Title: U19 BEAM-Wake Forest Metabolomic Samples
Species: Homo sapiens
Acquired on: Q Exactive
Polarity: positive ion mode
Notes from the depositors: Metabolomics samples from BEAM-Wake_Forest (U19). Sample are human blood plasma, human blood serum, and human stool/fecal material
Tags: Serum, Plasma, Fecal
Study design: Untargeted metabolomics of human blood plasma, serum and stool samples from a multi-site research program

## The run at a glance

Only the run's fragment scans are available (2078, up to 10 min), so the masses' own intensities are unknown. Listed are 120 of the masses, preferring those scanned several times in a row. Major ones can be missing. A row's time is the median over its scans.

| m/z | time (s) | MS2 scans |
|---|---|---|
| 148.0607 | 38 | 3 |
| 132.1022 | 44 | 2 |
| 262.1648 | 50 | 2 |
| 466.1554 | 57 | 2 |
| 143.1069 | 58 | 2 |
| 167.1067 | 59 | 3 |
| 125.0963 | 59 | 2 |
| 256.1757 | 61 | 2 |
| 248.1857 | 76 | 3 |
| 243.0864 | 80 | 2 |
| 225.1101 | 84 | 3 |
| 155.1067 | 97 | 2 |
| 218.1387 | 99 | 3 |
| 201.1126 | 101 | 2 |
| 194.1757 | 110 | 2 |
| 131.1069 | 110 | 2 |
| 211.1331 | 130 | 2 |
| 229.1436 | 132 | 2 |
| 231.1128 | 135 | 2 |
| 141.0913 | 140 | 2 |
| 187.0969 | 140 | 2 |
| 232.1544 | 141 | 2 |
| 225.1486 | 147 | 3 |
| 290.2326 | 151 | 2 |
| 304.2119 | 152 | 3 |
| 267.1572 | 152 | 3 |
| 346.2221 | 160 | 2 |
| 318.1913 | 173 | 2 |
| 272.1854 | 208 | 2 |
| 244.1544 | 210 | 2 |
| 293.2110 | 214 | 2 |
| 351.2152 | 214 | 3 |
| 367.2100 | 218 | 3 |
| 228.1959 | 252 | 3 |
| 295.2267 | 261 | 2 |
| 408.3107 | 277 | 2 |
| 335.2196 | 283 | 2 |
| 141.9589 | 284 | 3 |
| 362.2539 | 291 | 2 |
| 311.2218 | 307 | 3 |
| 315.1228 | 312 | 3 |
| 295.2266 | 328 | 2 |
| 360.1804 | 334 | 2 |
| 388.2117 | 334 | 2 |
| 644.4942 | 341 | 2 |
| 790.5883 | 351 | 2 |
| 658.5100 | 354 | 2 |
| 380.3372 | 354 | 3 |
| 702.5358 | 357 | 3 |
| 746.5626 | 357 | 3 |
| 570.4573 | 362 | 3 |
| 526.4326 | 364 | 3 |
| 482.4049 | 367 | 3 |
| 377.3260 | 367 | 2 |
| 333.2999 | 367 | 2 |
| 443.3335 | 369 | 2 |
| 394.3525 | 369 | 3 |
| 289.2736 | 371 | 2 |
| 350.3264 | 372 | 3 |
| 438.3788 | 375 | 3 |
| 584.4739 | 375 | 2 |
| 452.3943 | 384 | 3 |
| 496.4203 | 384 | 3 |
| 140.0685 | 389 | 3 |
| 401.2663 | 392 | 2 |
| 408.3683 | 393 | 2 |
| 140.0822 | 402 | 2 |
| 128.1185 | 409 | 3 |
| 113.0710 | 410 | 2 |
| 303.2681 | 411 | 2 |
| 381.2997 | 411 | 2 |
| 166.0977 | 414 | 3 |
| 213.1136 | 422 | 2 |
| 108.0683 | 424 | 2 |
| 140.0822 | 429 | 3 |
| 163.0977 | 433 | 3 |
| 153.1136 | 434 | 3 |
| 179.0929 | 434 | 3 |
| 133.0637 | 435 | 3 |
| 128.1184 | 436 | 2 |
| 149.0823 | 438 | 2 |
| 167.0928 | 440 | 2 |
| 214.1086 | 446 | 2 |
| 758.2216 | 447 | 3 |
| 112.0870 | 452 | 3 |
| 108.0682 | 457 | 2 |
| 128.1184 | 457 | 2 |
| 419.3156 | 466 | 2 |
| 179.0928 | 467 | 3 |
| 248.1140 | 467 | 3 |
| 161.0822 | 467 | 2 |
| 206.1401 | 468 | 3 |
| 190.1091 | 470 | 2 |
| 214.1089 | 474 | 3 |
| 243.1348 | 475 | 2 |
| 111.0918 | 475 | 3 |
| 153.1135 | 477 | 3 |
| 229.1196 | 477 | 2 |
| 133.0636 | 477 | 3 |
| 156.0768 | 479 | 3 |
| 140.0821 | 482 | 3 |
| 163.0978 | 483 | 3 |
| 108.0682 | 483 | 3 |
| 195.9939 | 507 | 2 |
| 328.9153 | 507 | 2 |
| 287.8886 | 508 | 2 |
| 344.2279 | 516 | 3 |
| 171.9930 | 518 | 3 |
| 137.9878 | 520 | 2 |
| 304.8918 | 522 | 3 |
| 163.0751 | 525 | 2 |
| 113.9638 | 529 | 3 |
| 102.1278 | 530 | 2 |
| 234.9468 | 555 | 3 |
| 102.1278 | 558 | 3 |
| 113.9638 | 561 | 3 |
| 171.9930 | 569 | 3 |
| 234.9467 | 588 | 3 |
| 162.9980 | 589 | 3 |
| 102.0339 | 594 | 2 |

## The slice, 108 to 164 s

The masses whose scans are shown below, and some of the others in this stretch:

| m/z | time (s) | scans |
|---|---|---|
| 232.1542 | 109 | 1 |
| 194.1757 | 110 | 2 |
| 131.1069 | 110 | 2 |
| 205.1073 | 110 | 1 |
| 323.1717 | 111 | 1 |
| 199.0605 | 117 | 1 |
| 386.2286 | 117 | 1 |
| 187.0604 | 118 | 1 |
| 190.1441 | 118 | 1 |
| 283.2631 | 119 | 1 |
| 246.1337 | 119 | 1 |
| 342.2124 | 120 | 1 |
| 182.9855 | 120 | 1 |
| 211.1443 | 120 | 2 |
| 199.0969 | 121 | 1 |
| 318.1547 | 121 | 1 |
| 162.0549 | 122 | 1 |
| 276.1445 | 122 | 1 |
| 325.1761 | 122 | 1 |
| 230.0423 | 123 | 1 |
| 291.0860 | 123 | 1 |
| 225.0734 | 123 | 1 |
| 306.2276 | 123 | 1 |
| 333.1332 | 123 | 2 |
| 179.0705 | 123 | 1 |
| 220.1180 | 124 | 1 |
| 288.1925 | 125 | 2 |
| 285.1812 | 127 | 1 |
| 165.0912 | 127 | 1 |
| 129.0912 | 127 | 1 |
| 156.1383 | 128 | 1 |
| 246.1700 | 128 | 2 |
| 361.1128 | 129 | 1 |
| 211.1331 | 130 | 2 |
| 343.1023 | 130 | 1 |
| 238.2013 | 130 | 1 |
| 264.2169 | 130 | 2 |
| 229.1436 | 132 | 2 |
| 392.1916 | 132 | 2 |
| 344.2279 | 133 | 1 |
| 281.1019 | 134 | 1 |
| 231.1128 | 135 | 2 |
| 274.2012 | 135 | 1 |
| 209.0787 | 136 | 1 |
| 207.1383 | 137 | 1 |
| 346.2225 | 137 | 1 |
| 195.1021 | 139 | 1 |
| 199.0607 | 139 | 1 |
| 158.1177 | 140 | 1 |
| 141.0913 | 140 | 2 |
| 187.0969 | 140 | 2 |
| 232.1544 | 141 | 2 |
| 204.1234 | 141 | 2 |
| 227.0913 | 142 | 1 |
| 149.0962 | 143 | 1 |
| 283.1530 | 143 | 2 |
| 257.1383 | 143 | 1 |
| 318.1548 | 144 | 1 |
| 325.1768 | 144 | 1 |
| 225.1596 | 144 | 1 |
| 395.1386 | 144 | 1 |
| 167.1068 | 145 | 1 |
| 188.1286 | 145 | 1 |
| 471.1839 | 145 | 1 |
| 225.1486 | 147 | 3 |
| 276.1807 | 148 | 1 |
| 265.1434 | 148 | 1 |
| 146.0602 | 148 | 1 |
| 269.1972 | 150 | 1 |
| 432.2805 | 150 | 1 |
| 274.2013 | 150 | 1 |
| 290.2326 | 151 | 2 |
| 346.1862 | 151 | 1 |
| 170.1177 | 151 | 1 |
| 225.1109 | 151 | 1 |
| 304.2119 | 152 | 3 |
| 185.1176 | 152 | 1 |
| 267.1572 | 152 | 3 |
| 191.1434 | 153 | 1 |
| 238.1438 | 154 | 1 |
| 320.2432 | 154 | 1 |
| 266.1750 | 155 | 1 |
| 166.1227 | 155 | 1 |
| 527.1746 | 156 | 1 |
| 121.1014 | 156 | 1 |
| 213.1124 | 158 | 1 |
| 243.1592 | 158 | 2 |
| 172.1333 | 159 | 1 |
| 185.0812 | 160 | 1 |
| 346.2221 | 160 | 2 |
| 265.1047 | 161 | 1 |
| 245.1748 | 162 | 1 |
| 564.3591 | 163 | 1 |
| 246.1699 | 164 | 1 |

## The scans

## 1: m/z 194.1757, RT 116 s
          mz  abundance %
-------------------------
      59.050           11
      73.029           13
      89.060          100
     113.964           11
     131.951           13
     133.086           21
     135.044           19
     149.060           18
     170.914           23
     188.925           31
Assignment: No annotation.

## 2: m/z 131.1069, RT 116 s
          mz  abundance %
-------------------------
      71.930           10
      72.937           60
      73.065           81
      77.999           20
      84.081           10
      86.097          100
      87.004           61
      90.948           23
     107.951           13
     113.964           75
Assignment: Small ions: 86.097 C5H12N+, 84.081 C5H10N+, 73.065 C4H9O+. Often a marker: 86.097 (leucine or isoleucine immonium); isomers are possible.

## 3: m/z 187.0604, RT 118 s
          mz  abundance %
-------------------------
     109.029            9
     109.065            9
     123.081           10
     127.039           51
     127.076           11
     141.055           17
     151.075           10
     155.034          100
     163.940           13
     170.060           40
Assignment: Ion C8H11O5+, likely [M+H]+ of C8H10O5; structure open.
Assigned peaks:
  m/z 155.034 C7H7O4+ loss of CH4O
  m/z 141.055 C7H9O3+ loss of CH2O2
  m/z 127.039 C6H7O3+ loss of C2H4O2
  m/z 109.065 C7H9O+ loss of CH2O4
  m/z 109.029 C6H5O2+ loss of C2H6O3
Chance of each structure for C8H10O5 [M+H]+:
  methyl 2-(3-methoxy-5-oxo-2H-furan-2-yl)acetate, COC(=O)CC1OC(=O)C=C1OC, p=14%
  methyl 4-methoxy-2-methyl-5-oxo-2H-furan-3-carboxylate, COC(=O)C1=C(OC)C(=O)OC1C, p=3%
  not listed, p=83%

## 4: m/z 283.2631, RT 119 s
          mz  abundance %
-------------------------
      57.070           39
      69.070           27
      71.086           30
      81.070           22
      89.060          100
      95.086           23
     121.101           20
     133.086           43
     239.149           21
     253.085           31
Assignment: Small ions: 95.086 C7H11+, 89.060 C4H9O2+, 81.070 C6H9+, 71.086 C5H11+, 69.070 C5H9+, 57.070 C4H9+. Often a marker: 89.060 (polyethylene glycol unit); isomers are possible.

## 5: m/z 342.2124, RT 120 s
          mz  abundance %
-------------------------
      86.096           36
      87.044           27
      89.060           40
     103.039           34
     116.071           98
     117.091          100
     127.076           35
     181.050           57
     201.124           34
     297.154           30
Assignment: The ion is C14H32NO8+. This scan alone may not settle the call.
Assigned peaks:
  m/z 297.154 C12H25O8+ loss of C2H7N
  m/z 181.050 C9H9O4+
  m/z 127.076 C7H11O2+
  m/z 117.091 C6H13O2+
  m/z 103.039 C4H7O3+
  m/z 89.060 C4H9O2+
  m/z 87.044 C4H7O2+

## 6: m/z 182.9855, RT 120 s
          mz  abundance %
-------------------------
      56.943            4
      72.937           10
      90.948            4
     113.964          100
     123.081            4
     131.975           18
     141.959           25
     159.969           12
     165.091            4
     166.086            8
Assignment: Likely inorganic or metal-containing ion.

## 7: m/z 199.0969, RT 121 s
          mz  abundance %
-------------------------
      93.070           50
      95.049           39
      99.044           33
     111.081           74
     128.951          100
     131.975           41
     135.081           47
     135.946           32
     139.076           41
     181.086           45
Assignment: The ion is C10H15O4+.
Assigned peaks:
  m/z 181.086 C10H13O3+ loss of H2O
  m/z 139.076 C8H11O2+ loss of C2H4O2
  m/z 135.081 C9H11O+ loss of CH2O2 + H2O
  m/z 111.081 C7H11O+ loss of C3H4O3
  m/z 99.044 C5H7O2+
  m/z 95.049 C6H7O+
  m/z 93.070 C7H9+
Chance of each structure for C10H14O4 [M+H]+:
  1-(2-methyl-5-oxooxolan-2-yl)pentane-1,4-dione, CC(=O)CCC(=O)C1(C)CCC(=O)O1, p=14%
  not listed, p=86%

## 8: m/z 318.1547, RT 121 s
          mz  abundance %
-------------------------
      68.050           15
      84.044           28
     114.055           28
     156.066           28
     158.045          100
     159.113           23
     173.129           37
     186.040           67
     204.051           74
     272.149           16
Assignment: Tentative composition C14H24NO7+.
Assigned peaks:
  m/z 272.149 C13H22NO5+ loss of CH2O2
  m/z 204.051 C7H10NO6+
  m/z 186.040 C7H8NO5+
  m/z 158.045 C6H8NO4+
  m/z 156.066 C7H10NO3+
  m/z 114.055 C5H8NO2+
  m/z 84.044 C4H6NO+
  m/z 68.050 C4H6N+

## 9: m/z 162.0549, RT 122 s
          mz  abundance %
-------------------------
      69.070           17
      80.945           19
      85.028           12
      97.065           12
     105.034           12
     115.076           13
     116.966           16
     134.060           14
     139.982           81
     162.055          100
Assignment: Tentative composition C9H8NO2+. Some main peaks are unassigned, so the spectrum may be mixed.

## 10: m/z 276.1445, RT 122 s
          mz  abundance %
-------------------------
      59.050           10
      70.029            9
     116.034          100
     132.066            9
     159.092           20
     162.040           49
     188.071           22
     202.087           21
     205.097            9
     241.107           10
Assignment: Tentative composition C12H22NO6+. This scan alone may not settle the call.
Assigned peaks:
  m/z 241.107 C12H17O5+ loss of H2O + NH3
  m/z 188.071 C11H10NO2+
  m/z 162.040 C5H8NO5+
  m/z 132.066 C5H10NO3+
  m/z 116.034 C4H6NO3+
  m/z 70.029 C3H4NO+
  m/z 59.050 C3H7O+

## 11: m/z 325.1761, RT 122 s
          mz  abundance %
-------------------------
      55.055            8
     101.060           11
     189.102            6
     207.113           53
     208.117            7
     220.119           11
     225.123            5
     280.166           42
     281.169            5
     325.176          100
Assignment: Tentative composition C16H25N2O5+. Another ion of the same compound would help confirm this.
Assigned peaks:
  m/z 325.176 C16H25N2O5+ (precursor)
  m/z 225.123 C11H17N2O3+
  m/z 207.113 C11H15N2O2+
  m/z 189.102 C11H13N2O+
  m/z 101.060 C5H9O2+
  m/z 55.055 C4H7+

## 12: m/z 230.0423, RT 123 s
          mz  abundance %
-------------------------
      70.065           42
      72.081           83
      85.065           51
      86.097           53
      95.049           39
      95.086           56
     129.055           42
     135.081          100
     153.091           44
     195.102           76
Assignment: Tentative composition C10H9NNaO4+. Another ion of the same compound would help confirm this. Some main peaks are unassigned, so the spectrum may be mixed.

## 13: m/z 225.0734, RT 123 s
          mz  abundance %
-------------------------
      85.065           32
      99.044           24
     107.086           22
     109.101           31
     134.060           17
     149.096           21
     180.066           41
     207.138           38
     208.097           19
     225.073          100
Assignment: Tentative composition C9H14NaO5+.
Assigned peaks:
  m/z 225.073 C9H14NaO5+ (precursor)
  m/z 107.086 C8H11+
  m/z 99.044 C5H7O2+
  m/z 85.065 C5H9O+

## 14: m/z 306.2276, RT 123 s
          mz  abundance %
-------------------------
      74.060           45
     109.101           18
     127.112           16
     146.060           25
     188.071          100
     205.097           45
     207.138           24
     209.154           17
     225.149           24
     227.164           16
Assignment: Tentative composition C15H32NO5+. This scan alone may not settle the call.

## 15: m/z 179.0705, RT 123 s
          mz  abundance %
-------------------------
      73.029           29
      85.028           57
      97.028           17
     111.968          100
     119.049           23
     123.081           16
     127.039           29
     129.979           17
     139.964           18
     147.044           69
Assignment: Losses from the precursor: CH4O to 147.044, C2H4O2 to 119.049. Small ions: 127.039 C6H7O3+, 123.081 C8H11O+, 97.028 C5H5O2+, 85.028 C4H5O2+, 73.029 C3H5O2+.

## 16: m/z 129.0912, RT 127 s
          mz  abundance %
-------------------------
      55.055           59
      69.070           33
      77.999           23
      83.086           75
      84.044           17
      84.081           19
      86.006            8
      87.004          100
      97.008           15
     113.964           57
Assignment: Losses from the precursor: CH2O2 to 83.086, C2H4O2 to 69.070. Small ions: 84.081 C5H10N+, 84.044 C4H6NO+, 83.086 C6H11+, 69.070 C5H9+, 55.055 C4H7+. Often a marker: 84.081 (lysine or pipecolate immonium), 84.044 (glutamate or glutamine fragment); isomers are possible.

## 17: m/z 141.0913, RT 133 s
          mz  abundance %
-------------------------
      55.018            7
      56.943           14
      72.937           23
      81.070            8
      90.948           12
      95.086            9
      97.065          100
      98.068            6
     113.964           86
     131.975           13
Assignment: The ion is C8H13O2+. Some main peaks are unassigned, so the spectrum may be mixed.

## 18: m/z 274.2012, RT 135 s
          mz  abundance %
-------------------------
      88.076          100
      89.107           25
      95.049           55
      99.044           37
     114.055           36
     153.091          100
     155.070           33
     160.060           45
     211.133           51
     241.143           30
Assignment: Tentative composition C14H28NO4+. This scan alone may not settle the call.
Assigned peaks:
  m/z 211.133 C12H19O3+
  m/z 160.060 C6H10NO4+
  m/z 114.055 C5H8NO2+
  m/z 99.044 C5H7O2+
  m/z 95.049 C6H7O+
  m/z 88.076 C4H10NO+

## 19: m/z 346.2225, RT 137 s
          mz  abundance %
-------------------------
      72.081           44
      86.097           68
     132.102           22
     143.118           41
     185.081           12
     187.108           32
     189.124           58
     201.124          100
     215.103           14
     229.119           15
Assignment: Tentative composition C17H32NO6+. This scan alone may not settle the call. Some main peaks are unassigned, so the spectrum may be mixed.

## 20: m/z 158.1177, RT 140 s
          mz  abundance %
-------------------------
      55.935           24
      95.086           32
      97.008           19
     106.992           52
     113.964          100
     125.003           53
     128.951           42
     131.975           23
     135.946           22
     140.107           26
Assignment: Ion C8H16NO2+, likely [M+H]+ of C8H15NO2; structure open. Some main peaks are unassigned, so the spectrum may be mixed.

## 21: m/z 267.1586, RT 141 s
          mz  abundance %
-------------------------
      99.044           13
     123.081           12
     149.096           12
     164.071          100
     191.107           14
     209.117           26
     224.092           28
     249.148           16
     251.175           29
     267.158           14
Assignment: The ion is C15H23O4+. This scan alone may not settle the call. Some main peaks are unassigned, so the spectrum may be mixed.

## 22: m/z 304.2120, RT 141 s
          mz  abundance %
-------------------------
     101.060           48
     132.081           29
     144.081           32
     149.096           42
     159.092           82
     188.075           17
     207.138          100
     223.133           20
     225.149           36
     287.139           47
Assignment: Tentative composition C15H30NO5+. This scan alone may not settle the call.
Assigned peaks:
  m/z 225.149 C13H21O3+
  m/z 223.133 C13H19O3+
  m/z 207.138 C13H19O2+
  m/z 149.096 C10H13O+
  m/z 101.060 C5H9O2+

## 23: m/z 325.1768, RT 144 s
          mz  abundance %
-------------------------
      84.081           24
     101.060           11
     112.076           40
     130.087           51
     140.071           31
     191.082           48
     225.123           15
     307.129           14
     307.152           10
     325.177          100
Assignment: Tentative composition C16H25N2O5+.
Assigned peaks:
  m/z 325.177 C16H25N2O5+ (precursor)
  m/z 225.123 C11H17N2O3+
  m/z 191.082 C10H11N2O2+
  m/z 140.071 C7H10NO2+
  m/z 130.087 C6H12NO2+
  m/z 112.076 C6H10NO+
  m/z 101.060 C5H9O2+
  m/z 84.081 C5H10N+

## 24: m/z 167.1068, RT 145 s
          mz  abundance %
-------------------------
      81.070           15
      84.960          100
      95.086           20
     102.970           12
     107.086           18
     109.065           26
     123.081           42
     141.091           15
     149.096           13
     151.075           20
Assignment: Ion C10H15O2+, likely [M+H]+ of C10H14O2; structure open.
Assigned peaks:
  m/z 151.075 C9H11O2+ loss of CH4
  m/z 149.096 C10H13O+ loss of H2O
  m/z 141.091 C8H13O2+ loss of C2H2
  m/z 123.081 C8H11O+ loss of C2H4O
  m/z 109.065 C7H9O+ loss of C3H6O
  m/z 107.086 C8H11+ loss of C2H4O2
  m/z 95.086 C7H11+ loss of C3H4O2
  m/z 81.070 C6H9+ loss of C4H6O2

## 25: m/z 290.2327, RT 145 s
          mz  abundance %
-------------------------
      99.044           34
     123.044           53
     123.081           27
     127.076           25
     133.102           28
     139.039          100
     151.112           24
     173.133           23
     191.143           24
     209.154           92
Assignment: Tentative composition C15H32NO4+. This scan alone may not settle the call.
Assigned peaks:
  m/z 209.154 C13H21O2+
  m/z 191.143 C13H19O+
  m/z 173.133 C13H17+
  m/z 151.112 C10H15O+
  m/z 133.102 C10H13+
  m/z 127.076 C7H11O2+
  m/z 123.081 C8H11O+
  m/z 123.044 C7H7O2+
  m/z 99.044 C5H7O2+

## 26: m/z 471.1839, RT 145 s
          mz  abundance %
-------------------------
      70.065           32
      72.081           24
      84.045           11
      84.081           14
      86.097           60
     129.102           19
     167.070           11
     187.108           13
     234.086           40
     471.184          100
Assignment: Small ions: 129.102 C6H13N2O+, 86.097 C5H12N+, 84.081 C5H10N+, 84.045 C4H6NO+, 72.081 C4H10N+, 70.065 C4H8N+. Often a marker: 86.097 (leucine or isoleucine immonium), 84.081 (lysine or pipecolate immonium), 84.045 (glutamate or glutamine fragment); isomers are possible. Tentative formulas, best first: C18H27N6O9+ 0.09.

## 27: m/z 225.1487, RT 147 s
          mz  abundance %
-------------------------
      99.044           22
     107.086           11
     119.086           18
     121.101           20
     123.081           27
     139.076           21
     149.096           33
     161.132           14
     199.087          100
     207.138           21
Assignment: The ion is C13H21O3+.
Assigned peaks:
  m/z 207.138 C13H19O2+ loss of H2O
  m/z 161.132 C12H17+ loss of CH2O2 + H2O
  m/z 149.096 C10H13O+ loss of C3H8O2
  m/z 139.076 C8H11O2+ loss of C5H10O
  m/z 123.081 C8H11O+
  m/z 121.101 C9H13+
  m/z 119.086 C9H11+
  m/z 107.086 C8H11+
  m/z 99.044 C5H7O2+

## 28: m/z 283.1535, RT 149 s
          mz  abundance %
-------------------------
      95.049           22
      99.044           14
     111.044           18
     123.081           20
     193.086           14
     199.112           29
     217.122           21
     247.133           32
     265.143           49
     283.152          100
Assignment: Losses from the precursor: H2O to 265.143, 2 H2O to 247.133. Small ions: 123.081 C8H11O+, 111.044 C6H7O2+, 99.044 C5H7O2+, 95.049 C6H7O+.

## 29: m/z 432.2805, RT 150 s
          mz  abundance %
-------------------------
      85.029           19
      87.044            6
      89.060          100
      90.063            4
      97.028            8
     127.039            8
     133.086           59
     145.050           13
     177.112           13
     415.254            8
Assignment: [M+NH4]+ of C18H38O10, probably Nonaethylene glycol, OCCOCCOCCOCCOCCOCCOCCOCCOCCO. Class: Organooxygen compounds.
Assigned peaks:
  m/z 415.254 C18H39O10+ loss of NH3
  m/z 177.112 C8H17O4+
  m/z 145.050 C6H9O4+
  m/z 133.086 C6H13O3+
  m/z 127.039 C6H7O3+
  m/z 97.028 C5H5O2+
  m/z 89.060 C4H9O2+
  m/z 87.044 C4H7O2+
  m/z 85.029 C4H5O2+
Chance of each structure for C18H38O10 [M+NH4]+:
  Nonaethylene glycol, OCCOCCOCCOCCOCCOCCOCCOCCOCCO, p=85%
  not listed, p=15%

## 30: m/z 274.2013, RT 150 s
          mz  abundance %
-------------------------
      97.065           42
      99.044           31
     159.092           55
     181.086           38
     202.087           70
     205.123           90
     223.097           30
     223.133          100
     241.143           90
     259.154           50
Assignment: Tentative composition C14H28NO4+. This scan alone may not settle the call. Some main peaks are unassigned, so the spectrum may be mixed.

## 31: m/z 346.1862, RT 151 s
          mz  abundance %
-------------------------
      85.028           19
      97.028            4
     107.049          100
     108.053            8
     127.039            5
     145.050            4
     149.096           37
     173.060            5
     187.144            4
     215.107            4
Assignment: Tentatively Rhododendrin, CC(CCc1ccc(O)cc1)OC1OC(CO)C(O)C(O)C1O or a related isomer (C16H24O7, [M+NH4]+). Class: Fatty Acyls.
Assigned peaks:
  m/z 215.107 C14H15O2+
  m/z 173.060 C11H9O2+
  m/z 149.096 C10H13O+
  m/z 145.050 C6H9O4+
  m/z 127.039 C6H7O3+
  m/z 107.049 C7H7O+
  m/z 85.028 C4H5O2+

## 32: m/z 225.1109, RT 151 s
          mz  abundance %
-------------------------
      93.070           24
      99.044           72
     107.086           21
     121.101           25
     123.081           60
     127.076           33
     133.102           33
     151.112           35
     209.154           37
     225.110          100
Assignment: Losses from the precursor: C5H8O4 to 93.070. Small ions: 151.112 C10H15O+, 133.102 C10H13+, 127.076 C7H11O2+, 123.081 C8H11O+, 121.101 C9H13+, 107.086 C8H11+, 99.044 C5H7O2+, 93.070 C7H9+.

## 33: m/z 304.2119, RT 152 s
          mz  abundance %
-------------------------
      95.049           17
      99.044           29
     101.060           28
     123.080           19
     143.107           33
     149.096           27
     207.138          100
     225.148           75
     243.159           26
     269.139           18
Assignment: Tentative composition C15H30NO5+.
Assigned peaks:
  m/z 243.159 C13H23O4+ loss of C2H7NO
  m/z 225.148 C13H21O3+
  m/z 207.138 C13H19O2+
  m/z 149.096 C10H13O+
  m/z 143.107 C8H15O2+
  m/z 123.080 C8H11O+
  m/z 101.060 C5H9O2+
  m/z 99.044 C5H7O2+
  m/z 95.049 C6H7O+

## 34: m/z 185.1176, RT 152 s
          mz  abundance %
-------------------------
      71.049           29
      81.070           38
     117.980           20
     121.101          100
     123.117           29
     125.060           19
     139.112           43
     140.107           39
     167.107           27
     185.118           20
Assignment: Losses from the precursor: H2O to 167.107, CH2O2 to 139.112, CH2O2 + H2O to 121.101. Small ions: 140.107 C8H14NO+, 139.112 C9H15O+, 125.060 C7H9O2+, 123.117 C9H15+, 121.101 C9H13+, 81.070 C6H9+, 71.049 C4H7O+.

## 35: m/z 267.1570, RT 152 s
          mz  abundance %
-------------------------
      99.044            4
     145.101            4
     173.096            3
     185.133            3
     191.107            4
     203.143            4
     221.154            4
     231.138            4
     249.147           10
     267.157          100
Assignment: Losses from the precursor: H2O to 249.147. Small ions: 99.044 C5H7O2+.

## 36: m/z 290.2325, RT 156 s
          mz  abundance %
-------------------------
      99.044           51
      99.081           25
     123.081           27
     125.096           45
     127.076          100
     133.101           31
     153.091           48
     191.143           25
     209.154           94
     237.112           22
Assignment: Tentative composition C15H32NO4+.
Assigned peaks:
  m/z 209.154 C13H21O2+
  m/z 191.143 C13H19O+
  m/z 153.091 C9H13O2+
  m/z 133.101 C10H13+
  m/z 127.076 C7H11O2+
  m/z 125.096 C8H13O+
  m/z 123.081 C8H11O+
  m/z 99.081 C6H11O+
  m/z 99.044 C5H7O2+

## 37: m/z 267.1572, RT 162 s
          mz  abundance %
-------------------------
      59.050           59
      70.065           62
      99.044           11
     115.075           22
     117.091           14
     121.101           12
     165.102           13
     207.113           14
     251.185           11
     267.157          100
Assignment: Small ions: 117.091 C6H13O2+, 115.075 C6H11O2+, 99.044 C5H7O2+, 70.065 C4H8N+, 59.050 C3H7O+. Often a marker: 70.065 (proline immonium); isomers are possible.

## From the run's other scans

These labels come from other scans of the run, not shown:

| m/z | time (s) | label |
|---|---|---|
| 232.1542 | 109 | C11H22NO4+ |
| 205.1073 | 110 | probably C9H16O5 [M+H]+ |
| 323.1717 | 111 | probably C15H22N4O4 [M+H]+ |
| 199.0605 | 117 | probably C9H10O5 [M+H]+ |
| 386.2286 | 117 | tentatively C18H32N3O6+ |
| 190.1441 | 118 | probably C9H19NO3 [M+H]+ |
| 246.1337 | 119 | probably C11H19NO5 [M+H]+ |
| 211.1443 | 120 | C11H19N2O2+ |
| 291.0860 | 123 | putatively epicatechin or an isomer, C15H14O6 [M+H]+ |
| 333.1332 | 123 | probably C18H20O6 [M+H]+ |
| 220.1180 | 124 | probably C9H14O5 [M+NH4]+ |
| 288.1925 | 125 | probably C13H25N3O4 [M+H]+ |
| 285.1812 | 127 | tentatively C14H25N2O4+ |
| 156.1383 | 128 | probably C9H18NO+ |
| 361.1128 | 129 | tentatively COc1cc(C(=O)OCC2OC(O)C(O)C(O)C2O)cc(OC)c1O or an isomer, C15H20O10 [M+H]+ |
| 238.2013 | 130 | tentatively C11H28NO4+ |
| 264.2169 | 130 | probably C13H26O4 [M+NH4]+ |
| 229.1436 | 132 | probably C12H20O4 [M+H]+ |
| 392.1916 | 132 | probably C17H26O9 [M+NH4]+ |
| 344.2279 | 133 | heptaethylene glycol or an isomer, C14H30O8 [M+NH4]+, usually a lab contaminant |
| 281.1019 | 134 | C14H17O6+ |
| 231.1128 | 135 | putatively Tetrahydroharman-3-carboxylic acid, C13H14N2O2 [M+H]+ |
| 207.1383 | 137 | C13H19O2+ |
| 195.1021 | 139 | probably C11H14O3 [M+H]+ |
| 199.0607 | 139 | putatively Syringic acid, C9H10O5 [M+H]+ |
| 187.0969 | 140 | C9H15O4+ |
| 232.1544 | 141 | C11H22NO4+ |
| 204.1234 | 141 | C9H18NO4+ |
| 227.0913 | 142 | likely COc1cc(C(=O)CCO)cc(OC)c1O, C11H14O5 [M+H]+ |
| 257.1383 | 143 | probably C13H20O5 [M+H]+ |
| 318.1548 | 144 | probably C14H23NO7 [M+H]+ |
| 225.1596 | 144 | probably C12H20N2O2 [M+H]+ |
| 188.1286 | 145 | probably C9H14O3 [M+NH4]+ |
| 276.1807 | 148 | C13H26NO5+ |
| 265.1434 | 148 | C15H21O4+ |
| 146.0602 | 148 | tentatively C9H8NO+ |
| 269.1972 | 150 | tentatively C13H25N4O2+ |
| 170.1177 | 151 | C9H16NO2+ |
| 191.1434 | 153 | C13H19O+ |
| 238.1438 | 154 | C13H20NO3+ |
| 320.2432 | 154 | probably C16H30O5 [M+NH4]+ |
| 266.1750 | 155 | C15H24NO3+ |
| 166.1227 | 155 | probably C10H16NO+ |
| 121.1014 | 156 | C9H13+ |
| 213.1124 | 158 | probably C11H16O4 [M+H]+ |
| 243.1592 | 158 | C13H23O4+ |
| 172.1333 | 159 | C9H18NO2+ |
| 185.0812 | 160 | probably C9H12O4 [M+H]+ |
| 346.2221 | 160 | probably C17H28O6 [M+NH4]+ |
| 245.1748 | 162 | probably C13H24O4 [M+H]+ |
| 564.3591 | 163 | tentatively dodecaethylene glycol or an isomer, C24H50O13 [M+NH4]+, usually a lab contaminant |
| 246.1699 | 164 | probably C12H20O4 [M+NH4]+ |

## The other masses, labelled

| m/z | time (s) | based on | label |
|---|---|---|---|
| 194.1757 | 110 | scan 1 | unassigned |
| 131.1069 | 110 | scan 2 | unassigned |
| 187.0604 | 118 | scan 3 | probably C8H10O5 [M+H]+ |
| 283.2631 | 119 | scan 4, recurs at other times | unassigned (perhaps background, or a peak's tail) |
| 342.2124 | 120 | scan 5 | probably C14H32NO8+ |
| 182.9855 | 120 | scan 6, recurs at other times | probably an inorganic or metal-containing ion (perhaps background, or a peak's tail) |
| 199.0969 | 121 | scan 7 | C10H15O4+ |
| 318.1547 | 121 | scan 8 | tentatively C14H24NO7+ |
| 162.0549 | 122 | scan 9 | tentatively C9H8NO2+ (the spectrum may be mixed) |
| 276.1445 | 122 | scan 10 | tentatively C12H22NO6+ |
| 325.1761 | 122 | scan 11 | tentatively C16H25N2O5+ |
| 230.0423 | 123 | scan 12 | tentatively C10H9NNaO4+ (the spectrum may be mixed) |
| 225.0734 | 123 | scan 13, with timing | probably [M+Na]+ of the molecule that gives 220.1180 (C9H14O5) |
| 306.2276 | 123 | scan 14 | tentatively C15H32NO5+ |
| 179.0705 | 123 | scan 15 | unassigned |
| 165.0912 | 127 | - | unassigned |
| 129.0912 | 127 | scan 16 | unassigned |
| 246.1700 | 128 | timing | probably [M+NH4]+ of the molecule that gives 229.1436 (C12H20O4) |
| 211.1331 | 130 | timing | probably [M+H-H2O]+ of the molecule that gives 229.1436 (C12H20O4) |
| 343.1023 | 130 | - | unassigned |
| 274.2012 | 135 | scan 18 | tentatively C14H28NO4+ |
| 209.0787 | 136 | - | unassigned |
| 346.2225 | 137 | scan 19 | tentatively C17H32NO6+ (the spectrum may be mixed) |
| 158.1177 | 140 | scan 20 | probably C8H15NO2 [M+H]+ (the spectrum may be mixed) |
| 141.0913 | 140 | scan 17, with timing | probably [M+H-NH3]+ of the molecule that gives 158.1177 (C8H15NO2) |
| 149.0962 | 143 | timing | probably [M+H-H2O]+ of the molecule that gives 167.1068 (C10H14O2) |
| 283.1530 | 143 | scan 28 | unassigned |
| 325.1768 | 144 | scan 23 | tentatively C16H25N2O5+ |
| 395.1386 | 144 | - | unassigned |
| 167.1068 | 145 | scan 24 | probably C10H14O2 [M+H]+ |
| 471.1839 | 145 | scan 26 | unassigned |
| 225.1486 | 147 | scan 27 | C13H21O3+ |
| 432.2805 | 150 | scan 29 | likely Nonaethylene glycol, C18H38O10 [M+NH4]+, usually a lab contaminant |
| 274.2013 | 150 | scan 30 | tentatively C14H28NO4+ (the spectrum may be mixed) |
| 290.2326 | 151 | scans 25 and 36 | tentatively C15H32NO4+ |
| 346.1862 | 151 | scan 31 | tentatively Rhododendrin or an isomer, C16H24O7 [M+NH4]+ |
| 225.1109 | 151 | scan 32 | unassigned |
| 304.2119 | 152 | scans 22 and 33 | tentatively C15H30NO5+ |
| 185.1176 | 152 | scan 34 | unassigned |
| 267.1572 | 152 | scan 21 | probably C15H23O4+ (the spectrum may be mixed) |
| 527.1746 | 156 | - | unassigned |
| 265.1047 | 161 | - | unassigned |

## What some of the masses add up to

- At 124 s, 2 masses probably come from one molecule, C9H14O5: 220.1180 [M+NH4]+ and 225.0734 [M+Na]+.
- At 132 s, 3 masses probably come from one molecule, C12H20O4: 229.1436 [M+H]+, 246.1700 [M+NH4]+ and 211.1331 [M+H-H2O]+.
- At 140 s, 2 masses probably come from one molecule, C8H15NO2: 158.1177 [M+H]+ and 141.0913 [M+H-NH3]+.
- At 145 s, 2 masses probably come from one molecule, C10H14O2: 167.1068 [M+H]+ and 149.0962 [M+H-H2O]+.